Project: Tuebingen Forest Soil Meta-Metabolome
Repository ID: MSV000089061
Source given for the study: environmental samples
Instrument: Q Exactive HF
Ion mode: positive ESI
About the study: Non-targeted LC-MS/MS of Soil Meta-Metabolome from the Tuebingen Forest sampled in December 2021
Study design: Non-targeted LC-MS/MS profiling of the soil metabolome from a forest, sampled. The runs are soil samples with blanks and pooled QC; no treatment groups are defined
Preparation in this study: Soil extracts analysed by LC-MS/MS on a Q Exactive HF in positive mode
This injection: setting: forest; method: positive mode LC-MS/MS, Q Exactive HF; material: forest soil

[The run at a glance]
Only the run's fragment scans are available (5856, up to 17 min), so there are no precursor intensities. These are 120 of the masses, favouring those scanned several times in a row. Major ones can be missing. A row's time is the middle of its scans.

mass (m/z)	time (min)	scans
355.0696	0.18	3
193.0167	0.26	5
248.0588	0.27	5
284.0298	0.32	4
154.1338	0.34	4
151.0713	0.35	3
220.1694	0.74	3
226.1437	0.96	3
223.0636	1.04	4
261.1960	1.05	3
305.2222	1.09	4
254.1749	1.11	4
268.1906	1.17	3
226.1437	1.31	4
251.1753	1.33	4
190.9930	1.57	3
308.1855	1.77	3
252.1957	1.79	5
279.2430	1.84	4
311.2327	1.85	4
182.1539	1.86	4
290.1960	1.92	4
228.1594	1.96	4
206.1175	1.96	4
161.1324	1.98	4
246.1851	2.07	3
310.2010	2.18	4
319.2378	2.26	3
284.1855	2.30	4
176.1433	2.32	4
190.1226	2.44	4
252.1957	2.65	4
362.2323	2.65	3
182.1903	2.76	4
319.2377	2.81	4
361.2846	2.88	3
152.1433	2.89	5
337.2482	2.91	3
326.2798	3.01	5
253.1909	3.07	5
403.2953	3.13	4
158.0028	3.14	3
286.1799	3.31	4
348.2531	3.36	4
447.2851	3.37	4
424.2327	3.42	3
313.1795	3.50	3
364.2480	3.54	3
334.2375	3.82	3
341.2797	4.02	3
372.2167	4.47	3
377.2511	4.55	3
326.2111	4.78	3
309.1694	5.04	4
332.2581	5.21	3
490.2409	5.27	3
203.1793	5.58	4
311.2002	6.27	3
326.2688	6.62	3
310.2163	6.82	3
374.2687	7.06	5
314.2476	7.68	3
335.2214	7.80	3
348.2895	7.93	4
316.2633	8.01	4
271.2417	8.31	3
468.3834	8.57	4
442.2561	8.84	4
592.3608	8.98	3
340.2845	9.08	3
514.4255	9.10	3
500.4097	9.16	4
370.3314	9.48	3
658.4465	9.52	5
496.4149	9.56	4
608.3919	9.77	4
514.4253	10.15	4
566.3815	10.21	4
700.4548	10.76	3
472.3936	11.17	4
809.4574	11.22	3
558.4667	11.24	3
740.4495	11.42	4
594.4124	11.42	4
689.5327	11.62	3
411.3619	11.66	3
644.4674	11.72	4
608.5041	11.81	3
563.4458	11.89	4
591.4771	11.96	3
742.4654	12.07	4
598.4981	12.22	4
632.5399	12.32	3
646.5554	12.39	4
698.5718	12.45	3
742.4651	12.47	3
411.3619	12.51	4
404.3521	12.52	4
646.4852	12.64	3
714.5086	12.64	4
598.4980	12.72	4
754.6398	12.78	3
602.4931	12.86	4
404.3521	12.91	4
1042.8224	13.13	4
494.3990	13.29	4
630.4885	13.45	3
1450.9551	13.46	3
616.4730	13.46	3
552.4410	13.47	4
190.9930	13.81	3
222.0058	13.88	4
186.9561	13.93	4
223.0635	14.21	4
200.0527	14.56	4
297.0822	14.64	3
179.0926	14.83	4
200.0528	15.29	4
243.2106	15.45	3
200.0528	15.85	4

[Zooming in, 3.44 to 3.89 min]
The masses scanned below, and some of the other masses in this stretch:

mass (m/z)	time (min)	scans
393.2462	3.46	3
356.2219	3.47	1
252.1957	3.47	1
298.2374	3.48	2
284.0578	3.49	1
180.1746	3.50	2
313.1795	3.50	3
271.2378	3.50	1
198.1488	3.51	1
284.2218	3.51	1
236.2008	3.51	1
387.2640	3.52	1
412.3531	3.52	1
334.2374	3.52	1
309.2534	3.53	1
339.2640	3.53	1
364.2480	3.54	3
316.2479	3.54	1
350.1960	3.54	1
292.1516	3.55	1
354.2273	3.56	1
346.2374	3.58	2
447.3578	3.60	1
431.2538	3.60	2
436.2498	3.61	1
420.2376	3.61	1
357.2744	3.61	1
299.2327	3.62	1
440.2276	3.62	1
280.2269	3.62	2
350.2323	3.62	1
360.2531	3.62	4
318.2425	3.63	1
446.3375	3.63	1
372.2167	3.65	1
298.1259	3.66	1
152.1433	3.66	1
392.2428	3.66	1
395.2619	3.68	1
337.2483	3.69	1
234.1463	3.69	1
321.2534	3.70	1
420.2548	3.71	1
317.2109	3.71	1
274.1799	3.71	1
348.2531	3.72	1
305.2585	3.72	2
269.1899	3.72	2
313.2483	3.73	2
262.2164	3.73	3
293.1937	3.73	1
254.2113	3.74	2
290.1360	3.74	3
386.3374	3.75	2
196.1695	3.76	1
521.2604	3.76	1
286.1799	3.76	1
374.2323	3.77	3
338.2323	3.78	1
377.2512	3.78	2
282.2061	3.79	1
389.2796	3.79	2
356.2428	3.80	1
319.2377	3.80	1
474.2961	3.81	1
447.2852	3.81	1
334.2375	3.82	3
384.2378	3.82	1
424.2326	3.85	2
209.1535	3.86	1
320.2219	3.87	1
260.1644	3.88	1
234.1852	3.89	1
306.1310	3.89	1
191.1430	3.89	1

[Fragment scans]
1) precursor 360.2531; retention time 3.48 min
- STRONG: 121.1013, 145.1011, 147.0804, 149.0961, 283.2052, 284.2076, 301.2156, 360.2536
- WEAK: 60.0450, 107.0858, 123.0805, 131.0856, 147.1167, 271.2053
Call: The ion is C22H34NO3+. (p = 1.00). Likely class: Prenol lipids.
Fragment ions:
- m/z 60.0450 C2H6NO+
- m/z 107.0858 C8H11+
- m/z 123.0805 C8H11O+
- m/z 147.0804 C10H11O+
- m/z 149.0961 C10H13O+
- m/z 271.2053 C19H27O+ (C3H7NO2 lost)
- m/z 283.2052 C20H27O+ (C2H7NO2 lost)
- m/z 301.2156 C20H29O2+ (C2H5NO lost)
- m/z 360.2536 precursor

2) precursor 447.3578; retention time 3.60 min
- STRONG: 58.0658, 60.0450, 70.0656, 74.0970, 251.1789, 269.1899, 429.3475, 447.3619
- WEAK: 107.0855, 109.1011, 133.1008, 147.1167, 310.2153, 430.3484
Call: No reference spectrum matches. No confident formula. Precursor loses H2O to 429.3475. By mass alone: 109.1011 C8H13+, 107.0855 C8H11+, 70.0656 C4H8N+.

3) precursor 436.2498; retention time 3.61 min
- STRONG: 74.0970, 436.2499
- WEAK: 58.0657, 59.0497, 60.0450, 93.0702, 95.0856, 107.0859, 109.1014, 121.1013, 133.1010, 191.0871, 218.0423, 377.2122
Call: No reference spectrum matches. No confident formula. By mass alone: 109.1014 C8H13+, 107.0859 C8H11+, 95.0856 C7H11+, 93.0702 C7H9+.

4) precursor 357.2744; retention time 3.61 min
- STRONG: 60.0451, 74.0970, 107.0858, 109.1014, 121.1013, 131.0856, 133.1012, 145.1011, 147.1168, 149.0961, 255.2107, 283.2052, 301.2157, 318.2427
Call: Ion formula probably C19H37N2O4+. This ion alone may not settle the call. (p = 0.70).
Fragment ions:
- m/z 60.0451 C2H6NO+
- m/z 74.0970 C4H12N+
- m/z 107.0858 C8H11+
- m/z 109.1014 C8H13+
- m/z 149.0961 C10H13O+

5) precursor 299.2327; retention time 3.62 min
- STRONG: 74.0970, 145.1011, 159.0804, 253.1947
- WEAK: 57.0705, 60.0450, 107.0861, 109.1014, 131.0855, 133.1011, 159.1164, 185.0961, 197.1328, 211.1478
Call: Ion formula probably C16H31N2O3+. This ion alone may not settle the call. (p = 0.59).
Fragment ions:
- m/z 57.0705 C4H9+
- m/z 60.0450 C2H6NO+
- m/z 74.0970 C4H12N+
- m/z 107.0861 C8H11+
- m/z 109.1014 C8H13+
- m/z 159.0804 C11H11O+

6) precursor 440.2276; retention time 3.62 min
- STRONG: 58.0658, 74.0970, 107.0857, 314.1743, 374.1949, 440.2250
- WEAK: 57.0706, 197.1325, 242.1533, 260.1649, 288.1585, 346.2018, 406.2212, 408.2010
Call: Ion formula probably C22H34NO8+. (p = 0.64).
Fragment ions:
- m/z 57.0706 C4H9+
- m/z 58.0658 C3H8N+
- m/z 74.0970 C4H12N+
- m/z 107.0857 C8H11+
- m/z 197.1325 C15H17+
- m/z 242.1533 C16H20NO+
- m/z 260.1649 C16H22NO2+
- m/z 346.2018 C20H28NO4+ (C2H6O4 lost)
- m/z 374.1949 C18H30O8+•
- m/z 408.2010 C21H30NO7+ (CH4O lost)
- m/z 440.2250 precursor

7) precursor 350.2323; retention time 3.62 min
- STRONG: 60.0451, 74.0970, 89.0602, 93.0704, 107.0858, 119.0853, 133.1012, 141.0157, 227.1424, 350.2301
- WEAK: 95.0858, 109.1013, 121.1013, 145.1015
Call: The ion is C20H32NO4+. (p = 1.00).
Fragment ions:
- m/z 93.0704 C7H9+
- m/z 95.0858 C7H11+
- m/z 107.0858 C8H11+
- m/z 109.1013 C8H13+
- m/z 119.0853 C9H11+
- m/z 350.2301 precursor

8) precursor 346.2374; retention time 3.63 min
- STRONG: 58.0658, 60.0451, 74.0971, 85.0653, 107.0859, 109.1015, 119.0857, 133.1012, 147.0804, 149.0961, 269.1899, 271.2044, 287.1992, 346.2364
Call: The ion is C21H32NO3+. (p = 0.99).
Fragment ions:
- m/z 58.0658 C3H8N+
- m/z 60.0451 C2H6NO+
- m/z 74.0971 C4H12N+
- m/z 85.0653 C5H9O+
- m/z 107.0859 C8H11+
- m/z 109.1015 C8H13+
- m/z 119.0857 C9H11+
- m/z 147.0804 C10H11O+
- m/z 149.0961 C10H13O+
- m/z 269.1899 C19H25O+ (C2H7NO2 lost)
- m/z 346.2364 precursor

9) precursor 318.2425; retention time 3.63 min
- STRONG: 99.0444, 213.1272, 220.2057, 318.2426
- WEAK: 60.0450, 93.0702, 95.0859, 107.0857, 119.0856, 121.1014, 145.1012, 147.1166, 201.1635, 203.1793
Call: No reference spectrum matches. Candidate ion formulas, none certain: C20H32NO2+, score 0.84. The first would be C20H31NO2 as [M+H]+. If C20H32NO2+: fragments: 220.2057 C15H26N+, 203.1793 C15H23+, 201.1635 C15H21+, 119.0856 C9H11+, 107.0857 C8H11+, 99.0444 C5H7O2+, 95.0859 C7H11+, 93.0702 C7H9+, 60.0450 C2H6NO+.

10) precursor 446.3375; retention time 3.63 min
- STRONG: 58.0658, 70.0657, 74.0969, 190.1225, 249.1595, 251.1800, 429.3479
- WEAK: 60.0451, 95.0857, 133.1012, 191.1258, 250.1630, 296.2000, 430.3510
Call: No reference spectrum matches. No confident formula. By mass alone: 95.0857 C7H11+, 74.0969 C4H12N+.

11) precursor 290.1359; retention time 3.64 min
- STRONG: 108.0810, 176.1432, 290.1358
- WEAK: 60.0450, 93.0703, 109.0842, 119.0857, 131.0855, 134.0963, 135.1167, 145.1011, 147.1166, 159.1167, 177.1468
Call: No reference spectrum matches. Candidate ion formulas, none certain: C14H21NNaO4+, score 0.08. By mass alone: 134.0963 C9H12N+, 108.0810 C7H10N+, 93.0703 C7H9+.

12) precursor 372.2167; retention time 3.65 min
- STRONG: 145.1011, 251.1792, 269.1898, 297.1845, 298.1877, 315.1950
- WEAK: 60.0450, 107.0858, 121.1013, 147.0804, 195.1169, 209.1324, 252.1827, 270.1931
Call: Ion formula probably C22H30NO4+. (p = 0.79).
Fragment ions:
- m/z 60.0450 C2H6NO+
- m/z 107.0858 C8H11+
- m/z 147.0804 C10H11O+
- m/z 195.1169 C15H15+
- m/z 209.1324 C16H17+
- m/z 251.1792 C19H23+
- m/z 269.1898 C19H25O+
- m/z 297.1845 C20H25O2+ (C2H5NO2 lost)
- m/z 315.1950 C20H27O3+ (C2H3NO lost)

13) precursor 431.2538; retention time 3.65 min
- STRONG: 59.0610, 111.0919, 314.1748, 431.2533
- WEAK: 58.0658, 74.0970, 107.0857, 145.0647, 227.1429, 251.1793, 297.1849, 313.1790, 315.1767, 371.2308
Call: Ion formula probably C24H35N2O5+. This ion alone may not settle the call. (p = 0.55).
Fragment ions:
- m/z 58.0658 C3H8N+
- m/z 59.0610 C2H7N2+
- m/z 74.0970 C4H12N+
- m/z 107.0857 C8H11+
- m/z 111.0919 C6H11N2+
- m/z 145.0647 C10H9O+
- m/z 227.1429 C16H19O+
- m/z 251.1793 C19H23+
- m/z 297.1849 C20H25O2+
- m/z 314.1748 C19H24NO3+
- m/z 431.2533 precursor

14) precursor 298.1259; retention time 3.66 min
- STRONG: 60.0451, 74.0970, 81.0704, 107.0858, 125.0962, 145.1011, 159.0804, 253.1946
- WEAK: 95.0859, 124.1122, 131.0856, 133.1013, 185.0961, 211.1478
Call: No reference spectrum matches. No confident formula. By mass alone: 125.0962 C8H13O+, 124.1122 C8H14N+, 107.0858 C8H11+, 95.0859 C7H11+.

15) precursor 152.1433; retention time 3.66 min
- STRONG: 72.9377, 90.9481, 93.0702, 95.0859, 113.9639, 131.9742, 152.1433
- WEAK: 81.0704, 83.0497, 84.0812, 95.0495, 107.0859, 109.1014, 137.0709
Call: Ion formula probably C10H18N+. Some main peaks are unassigned, so the spectrum may be mixed.

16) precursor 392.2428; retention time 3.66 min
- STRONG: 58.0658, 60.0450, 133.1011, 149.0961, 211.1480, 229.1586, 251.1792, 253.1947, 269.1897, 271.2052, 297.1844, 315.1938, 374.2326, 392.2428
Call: The ion is C22H34NO5+. (p = 1.00).
Fragment ions:
- m/z 58.0658 C3H8N+
- m/z 60.0450 C2H6NO+
- m/z 149.0961 C10H13O+
- m/z 211.1480 C16H19+
- m/z 229.1586 C16H21O+
- m/z 251.1792 C19H23+
- m/z 253.1947 C19H25+
- m/z 269.1897 C19H25O+
- m/z 271.2052 C19H27O+
- m/z 297.1844 C20H25O2+
- m/z 374.2326 C22H32NO4+ (H2O lost)
- m/z 392.2428 precursor

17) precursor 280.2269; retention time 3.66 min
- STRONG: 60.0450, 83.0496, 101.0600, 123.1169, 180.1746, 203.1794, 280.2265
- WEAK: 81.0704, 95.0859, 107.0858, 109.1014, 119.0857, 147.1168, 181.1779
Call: Ion formula probably C17H30NO2+. This scan alone may not settle the call. (p = 0.90).
Fragment ions:
- m/z 60.0450 C2H6NO+
- m/z 81.0704 C6H9+
- m/z 83.0496 C5H7O+
- m/z 95.0859 C7H11+
- m/z 101.0600 C5H9O2+
- m/z 107.0858 C8H11+
- m/z 109.1014 C8H13+
- m/z 119.0857 C9H11+
- m/z 180.1746 C12H22N+
- m/z 203.1794 C15H23+ (C2H7NO2 lost)
- m/z 280.2265 precursor
Ranked candidates for C17H26O2 [M+NH4]+:
- caryophyllenyl acetate, C=C1CCC(OC(C)=O)C(C)=CCC2C1CC2(C)C 0.16
- other 0.84

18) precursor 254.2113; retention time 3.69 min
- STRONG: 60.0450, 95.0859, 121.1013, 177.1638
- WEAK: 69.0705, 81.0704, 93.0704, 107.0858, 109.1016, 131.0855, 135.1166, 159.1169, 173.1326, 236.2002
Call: The ion is C15H28NO2+. (p = 1.00).
Fragment ions:
- m/z 60.0450 C2H6NO+
- m/z 69.0705 C5H9+
- m/z 81.0704 C6H9+
- m/z 93.0704 C7H9+
- m/z 95.0859 C7H11+
- m/z 107.0858 C8H11+
- m/z 109.1016 C8H13+
- m/z 177.1638 C13H21+ (C2H7NO2 lost)
- m/z 236.2002 C15H26NO+ (H2O lost)

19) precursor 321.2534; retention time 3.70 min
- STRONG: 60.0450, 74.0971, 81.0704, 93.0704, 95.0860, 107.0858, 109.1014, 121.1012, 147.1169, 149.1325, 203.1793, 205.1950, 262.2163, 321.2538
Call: Ion formula probably C19H33N2O2+. (p = 0.65).
Fragment ions:
- m/z 60.0450 C2H6NO+
- m/z 74.0971 C4H12N+
- m/z 81.0704 C6H9+
- m/z 93.0704 C7H9+
- m/z 95.0860 C7H11+
- m/z 107.0858 C8H11+
- m/z 109.1014 C8H13+
- m/z 203.1793 C15H23+
- m/z 205.1950 C15H25+
- m/z 262.2163 C17H28NO+ (C2H5NO lost)
- m/z 321.2538 precursor

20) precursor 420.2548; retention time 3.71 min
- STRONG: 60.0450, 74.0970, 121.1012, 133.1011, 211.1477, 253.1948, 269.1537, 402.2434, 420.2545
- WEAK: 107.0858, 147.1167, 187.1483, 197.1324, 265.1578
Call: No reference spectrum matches. No confident formula. By mass alone: 107.0858 C8H11+, 74.0970 C4H12N+.

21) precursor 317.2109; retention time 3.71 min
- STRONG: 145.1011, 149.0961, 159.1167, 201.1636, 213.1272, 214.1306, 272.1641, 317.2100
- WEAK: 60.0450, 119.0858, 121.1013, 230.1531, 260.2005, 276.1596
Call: The ion is C20H29O3+. (p = 1.00).
Fragment ions:
- m/z 119.0858 C9H11+
- m/z 149.0961 C10H13O+
- m/z 201.1636 C15H21+
- m/z 213.1272 C15H17O+
- m/z 317.2100 precursor

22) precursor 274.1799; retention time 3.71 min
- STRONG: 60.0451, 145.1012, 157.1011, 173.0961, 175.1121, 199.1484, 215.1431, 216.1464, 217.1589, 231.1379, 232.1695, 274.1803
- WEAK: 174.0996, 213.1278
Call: Ion C17H24NO2+, likely [M+H]+ of C17H23NO2; structure open. (p = 0.81).
Fragment ions:
- m/z 60.0451 C2H6NO+
- m/z 173.0961 C12H13O+
- m/z 175.1121 C12H15O+ (C5H9NO lost)
- m/z 199.1484 C15H19+ (C2H5NO2 lost)
- m/z 213.1278 C15H17O+ (C2H7NO lost)
- m/z 215.1431 C15H19O+ (C2H5NO lost)
- m/z 217.1589 C15H21O+ (C2H3NO lost)
- m/z 231.1379 C15H19O2+ (C2H5N lost)
- m/z 232.1695 C15H22NO+ (C2H2O lost)
- m/z 274.1803 precursor

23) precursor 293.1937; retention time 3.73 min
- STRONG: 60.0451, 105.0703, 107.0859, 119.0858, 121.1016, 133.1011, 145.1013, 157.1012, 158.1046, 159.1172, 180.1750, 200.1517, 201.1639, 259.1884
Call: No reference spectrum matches. No confident formula. By mass alone: 119.0858 C9H11+, 107.0859 C8H11+, 105.0703 C8H9+.

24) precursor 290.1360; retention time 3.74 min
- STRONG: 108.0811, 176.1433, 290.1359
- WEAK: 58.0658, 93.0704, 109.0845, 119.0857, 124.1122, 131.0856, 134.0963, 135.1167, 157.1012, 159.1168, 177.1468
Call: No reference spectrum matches. No confident formula. By mass alone: 134.0963 C9H12N+, 119.0857 C9H11+, 108.0811 C7H10N+, 93.0704 C7H9+.

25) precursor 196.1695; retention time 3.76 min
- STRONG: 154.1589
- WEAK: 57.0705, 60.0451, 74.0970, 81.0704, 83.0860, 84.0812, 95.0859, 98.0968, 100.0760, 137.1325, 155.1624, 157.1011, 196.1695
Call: Ion C12H22NO+, likely [M+H]+ of C12H21NO; structure open. (p = 0.83).
Fragment ions:
- m/z 60.0451 C2H6NO+
- m/z 74.0970 C4H12N+
- m/z 81.0704 C6H9+
- m/z 84.0812 C5H10N+
- m/z 95.0859 C7H11+
- m/z 98.0968 C6H12N+ (C6H10O lost)
- m/z 137.1325 C10H17+ (C2H5NO lost)
- m/z 154.1589 C10H20N+ (C2H2O lost)
- m/z 196.1695 precursor

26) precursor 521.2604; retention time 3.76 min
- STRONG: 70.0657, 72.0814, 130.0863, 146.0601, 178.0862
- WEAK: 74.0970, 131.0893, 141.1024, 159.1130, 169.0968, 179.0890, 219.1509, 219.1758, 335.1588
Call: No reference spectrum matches. No confident formula. By mass alone: 130.0863 C6H12NO2+, 70.0657 C4H8N+.

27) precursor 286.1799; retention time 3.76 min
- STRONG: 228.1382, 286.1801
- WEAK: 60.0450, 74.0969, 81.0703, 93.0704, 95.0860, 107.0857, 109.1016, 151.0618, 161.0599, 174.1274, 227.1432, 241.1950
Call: Ion C18H24NO2+, likely [M+H]+ of C18H23NO2; structure open. (p = 0.85).
Fragment ions:
- m/z 60.0450 C2H6NO+
- m/z 74.0969 C4H12N+
- m/z 81.0703 C6H9+
- m/z 93.0704 C7H9+
- m/z 95.0860 C7H11+
- m/z 107.0857 C8H11+
- m/z 109.1016 C8H13+
- m/z 161.0599 C10H9O2+
- m/z 174.1274 C12H16N+
- m/z 227.1432 C16H19O+ (C2H5NO lost)
- m/z 228.1382 C15H18NO+ (C3H6O lost)
- m/z 286.1801 precursor
Ranked candidates for C18H23NO2 [M+H]+:
- Ketazocine, CC1C2C(=O)c3ccc(O)cc3C1(C)CCN2CC1CC1 0.12
- other 0.88

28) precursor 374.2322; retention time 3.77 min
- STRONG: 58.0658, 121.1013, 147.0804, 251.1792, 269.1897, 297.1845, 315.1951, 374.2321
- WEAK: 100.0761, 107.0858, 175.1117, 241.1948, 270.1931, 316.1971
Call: The ion is C22H32NO4+. (p = 0.92).
Fragment ions:
- m/z 58.0658 C3H8N+
- m/z 100.0761 C5H10NO+
- m/z 107.0858 C8H11+
- m/z 147.0804 C10H11O+
- m/z 175.1117 C12H15O+
- m/z 241.1948 C18H25+
- m/z 251.1792 C19H23+
- m/z 269.1897 C19H25O+
- m/z 297.1845 C20H25O2+ (C2H7NO2 lost)
- m/z 315.1951 C20H27O3+ (C2H5NO lost)
- m/z 374.2321 precursor

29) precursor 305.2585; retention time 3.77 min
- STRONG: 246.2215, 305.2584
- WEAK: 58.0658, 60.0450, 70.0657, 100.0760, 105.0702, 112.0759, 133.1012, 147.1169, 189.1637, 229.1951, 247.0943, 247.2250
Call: Ion formula probably C19H33N2O+. (p = 0.83).
Fragment ions:
- m/z 58.0658 C3H8N+
- m/z 60.0450 C2H6NO+
- m/z 70.0657 C4H8N+
- m/z 100.0760 C5H10NO+
- m/z 105.0702 C8H9+
- m/z 112.0759 C6H10NO+
- m/z 189.1637 C14H21+
- m/z 229.1951 C17H25+ (C2H8N2O lost)
- m/z 246.2215 C17H28N+ (C2H5NO lost)
- m/z 305.2584 precursor

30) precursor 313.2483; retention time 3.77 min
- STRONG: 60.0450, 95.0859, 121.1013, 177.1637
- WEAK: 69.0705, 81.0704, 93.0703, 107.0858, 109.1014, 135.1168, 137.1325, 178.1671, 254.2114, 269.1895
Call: Ion formula probably C17H33N2O3+. (p = 0.65).
Fragment ions:
- m/z 60.0450 C2H6NO+
- m/z 69.0705 C5H9+
- m/z 81.0704 C6H9+
- m/z 93.0703 C7H9+
- m/z 95.0859 C7H11+
- m/z 107.0858 C8H11+
- m/z 109.1014 C8H13+
- m/z 137.1325 C10H17+
- m/z 177.1637 C13H21+
- m/z 254.2114 C15H28NO2+ (C2H5NO lost)

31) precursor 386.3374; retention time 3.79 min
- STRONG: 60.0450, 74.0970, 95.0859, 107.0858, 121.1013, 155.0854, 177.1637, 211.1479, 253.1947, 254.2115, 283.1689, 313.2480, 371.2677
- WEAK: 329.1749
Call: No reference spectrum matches. No confident formula. By mass alone: 155.0854 C12H11+, 107.0858 C8H11+, 95.0859 C7H11+, 74.0970 C4H12N+.

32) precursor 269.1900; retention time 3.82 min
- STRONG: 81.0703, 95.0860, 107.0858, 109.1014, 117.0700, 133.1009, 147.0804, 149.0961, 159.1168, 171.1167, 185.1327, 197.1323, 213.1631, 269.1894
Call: The ion is C19H25O+. (p = 1.00).
Fragment ions:
- m/z 81.0703 C6H9+
- m/z 95.0860 C7H11+
- m/z 107.0858 C8H11+
- m/z 109.1014 C8H13+
- m/z 117.0700 C9H9+
- m/z 147.0804 C10H11O+
- m/z 149.0961 C10H13O+
- m/z 197.1323 C15H17+ (C4H8O lost)
- m/z 213.1631 C16H21+ (C3H4O lost)
- m/z 269.1894 precursor

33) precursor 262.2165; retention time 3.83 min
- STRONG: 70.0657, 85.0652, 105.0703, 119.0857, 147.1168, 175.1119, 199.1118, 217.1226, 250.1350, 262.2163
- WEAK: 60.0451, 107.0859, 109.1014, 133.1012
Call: Ion formula probably C17H28NO+. (p = 0.59).
Fragment ions:
- m/z 60.0451 C2H6NO+
- m/z 70.0657 C4H8N+
- m/z 85.0652 C5H9O+
- m/z 105.0703 C8H9+
- m/z 107.0859 C8H11+
- m/z 109.1014 C8H13+
- m/z 119.0857 C9H11+
- m/z 175.1119 C12H15O+ (C5H13N lost)
- m/z 262.2163 precursor
Ranked candidates for C17H27NO [M+H]+:
- CC(C=CC1=C(C)C(O)CCC1(C)C)=CC=CCN 0.29
- CC(C=CC1=C(C)CC(O)CC1(C)C)=CC=CCN 0.10
- Cryptophorine, CCC=CC=CC=CC=CC1CCC(O)C(C)N1C 0.04
- other 0.57

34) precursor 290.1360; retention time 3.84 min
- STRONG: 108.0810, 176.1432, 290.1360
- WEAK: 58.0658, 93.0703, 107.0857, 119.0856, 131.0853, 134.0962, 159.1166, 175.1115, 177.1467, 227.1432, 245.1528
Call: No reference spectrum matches. No confident formula. By mass alone: 134.0962 C9H12N+, 119.0856 C9H11+, 108.0810 C7H10N+, 107.0857 C8H11+, 93.0703 C7H9+.

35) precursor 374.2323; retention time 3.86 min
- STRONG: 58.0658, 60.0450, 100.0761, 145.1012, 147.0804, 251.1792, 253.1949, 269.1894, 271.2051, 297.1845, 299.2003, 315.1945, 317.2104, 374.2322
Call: Ion formula probably C22H32NO4+. (p = 0.75).
Fragment ions:
- m/z 58.0658 C3H8N+
- m/z 60.0450 C2H6NO+
- m/z 100.0761 C5H10NO+
- m/z 147.0804 C10H11O+
- m/z 251.1792 C19H23+
- m/z 253.1949 C19H25+
- m/z 269.1894 C19H25O+
- m/z 271.2051 C19H27O+
- m/z 297.1845 C20H25O2+ (C2H7NO2 lost)
- m/z 299.2003 C20H27O2+ (C2H5NO2 lost)
- m/z 374.2322 precursor

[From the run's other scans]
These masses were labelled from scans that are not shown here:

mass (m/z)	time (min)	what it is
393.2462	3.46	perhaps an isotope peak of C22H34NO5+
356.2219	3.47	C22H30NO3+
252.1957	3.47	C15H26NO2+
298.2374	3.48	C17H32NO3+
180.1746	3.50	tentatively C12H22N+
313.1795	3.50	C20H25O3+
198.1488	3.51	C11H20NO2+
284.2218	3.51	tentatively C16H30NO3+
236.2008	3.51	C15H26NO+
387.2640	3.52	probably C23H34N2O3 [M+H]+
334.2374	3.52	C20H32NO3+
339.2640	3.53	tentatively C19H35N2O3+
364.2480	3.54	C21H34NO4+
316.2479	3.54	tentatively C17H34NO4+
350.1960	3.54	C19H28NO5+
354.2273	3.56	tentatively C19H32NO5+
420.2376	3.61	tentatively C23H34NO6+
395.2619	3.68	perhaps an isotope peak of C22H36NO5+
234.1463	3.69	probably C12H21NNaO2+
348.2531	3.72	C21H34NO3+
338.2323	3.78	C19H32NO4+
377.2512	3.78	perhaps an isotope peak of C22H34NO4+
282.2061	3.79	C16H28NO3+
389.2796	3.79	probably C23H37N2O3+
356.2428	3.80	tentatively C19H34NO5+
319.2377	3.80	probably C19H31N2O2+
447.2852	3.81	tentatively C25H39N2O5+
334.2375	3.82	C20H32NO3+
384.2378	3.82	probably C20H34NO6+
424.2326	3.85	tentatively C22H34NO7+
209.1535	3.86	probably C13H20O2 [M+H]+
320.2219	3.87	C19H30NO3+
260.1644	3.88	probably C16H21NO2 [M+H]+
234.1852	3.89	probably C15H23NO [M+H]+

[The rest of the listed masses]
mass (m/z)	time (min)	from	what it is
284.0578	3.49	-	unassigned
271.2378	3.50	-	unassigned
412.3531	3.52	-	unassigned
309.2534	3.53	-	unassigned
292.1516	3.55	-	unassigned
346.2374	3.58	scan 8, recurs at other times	C21H32NO3+ (perhaps background, or a peak's tail)
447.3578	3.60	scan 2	unassigned
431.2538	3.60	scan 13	tentatively C24H35N2O5+
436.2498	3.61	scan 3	unassigned
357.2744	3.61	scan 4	tentatively C19H37N2O4+
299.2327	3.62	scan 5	tentatively C16H31N2O3+
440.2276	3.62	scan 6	tentatively C22H34NO8+
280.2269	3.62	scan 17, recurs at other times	tentatively C17H30NO2+ (perhaps background, or a peak's tail)
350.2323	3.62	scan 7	C20H32NO4+
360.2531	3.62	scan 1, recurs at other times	C22H34NO3+ (perhaps background, or a peak's tail)
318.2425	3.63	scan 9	unassigned
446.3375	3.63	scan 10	unassigned
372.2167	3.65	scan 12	tentatively C22H30NO4+
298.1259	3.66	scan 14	unassigned
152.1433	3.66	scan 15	tentatively C10H18N+ (the spectrum may be mixed)
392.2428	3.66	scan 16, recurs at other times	C22H34NO5+ (perhaps background, or a peak's tail)
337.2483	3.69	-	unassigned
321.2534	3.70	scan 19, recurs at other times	tentatively C19H33N2O2+ (perhaps background, or a peak's tail)
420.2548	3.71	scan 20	unassigned
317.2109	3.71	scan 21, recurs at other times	C20H29O3+ (perhaps background, or a peak's tail)
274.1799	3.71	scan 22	probably C17H23NO2 [M+H]+
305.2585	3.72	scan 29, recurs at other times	tentatively C19H33N2O+ (perhaps background, or a peak's tail)
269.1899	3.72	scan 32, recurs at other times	C19H25O+ (perhaps background, or a peak's tail)
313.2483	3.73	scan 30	tentatively C17H33N2O3+
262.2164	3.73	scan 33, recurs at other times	tentatively C17H28NO+ (perhaps background, or a peak's tail)
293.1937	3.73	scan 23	unassigned
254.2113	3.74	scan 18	C15H28NO2+
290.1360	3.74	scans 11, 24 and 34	unassigned
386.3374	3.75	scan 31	unassigned
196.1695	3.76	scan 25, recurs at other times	probably C12H21NO [M+H]+ (perhaps background, or a peak's tail)
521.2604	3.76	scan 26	unassigned
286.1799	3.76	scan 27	probably C18H23NO2 [M+H]+
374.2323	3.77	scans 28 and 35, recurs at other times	C22H32NO4+ (perhaps background, or a peak's tail)
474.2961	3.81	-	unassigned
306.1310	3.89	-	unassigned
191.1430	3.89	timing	probably [M+H-H2O]+ of the molecule that gives 209.1535 (C13H20O2)

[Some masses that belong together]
- At 3.86 min, 2 masses probably come from one molecule, C13H20O2: 209.1535 [M+H]+ and 191.1430 [M+H-H2O]+.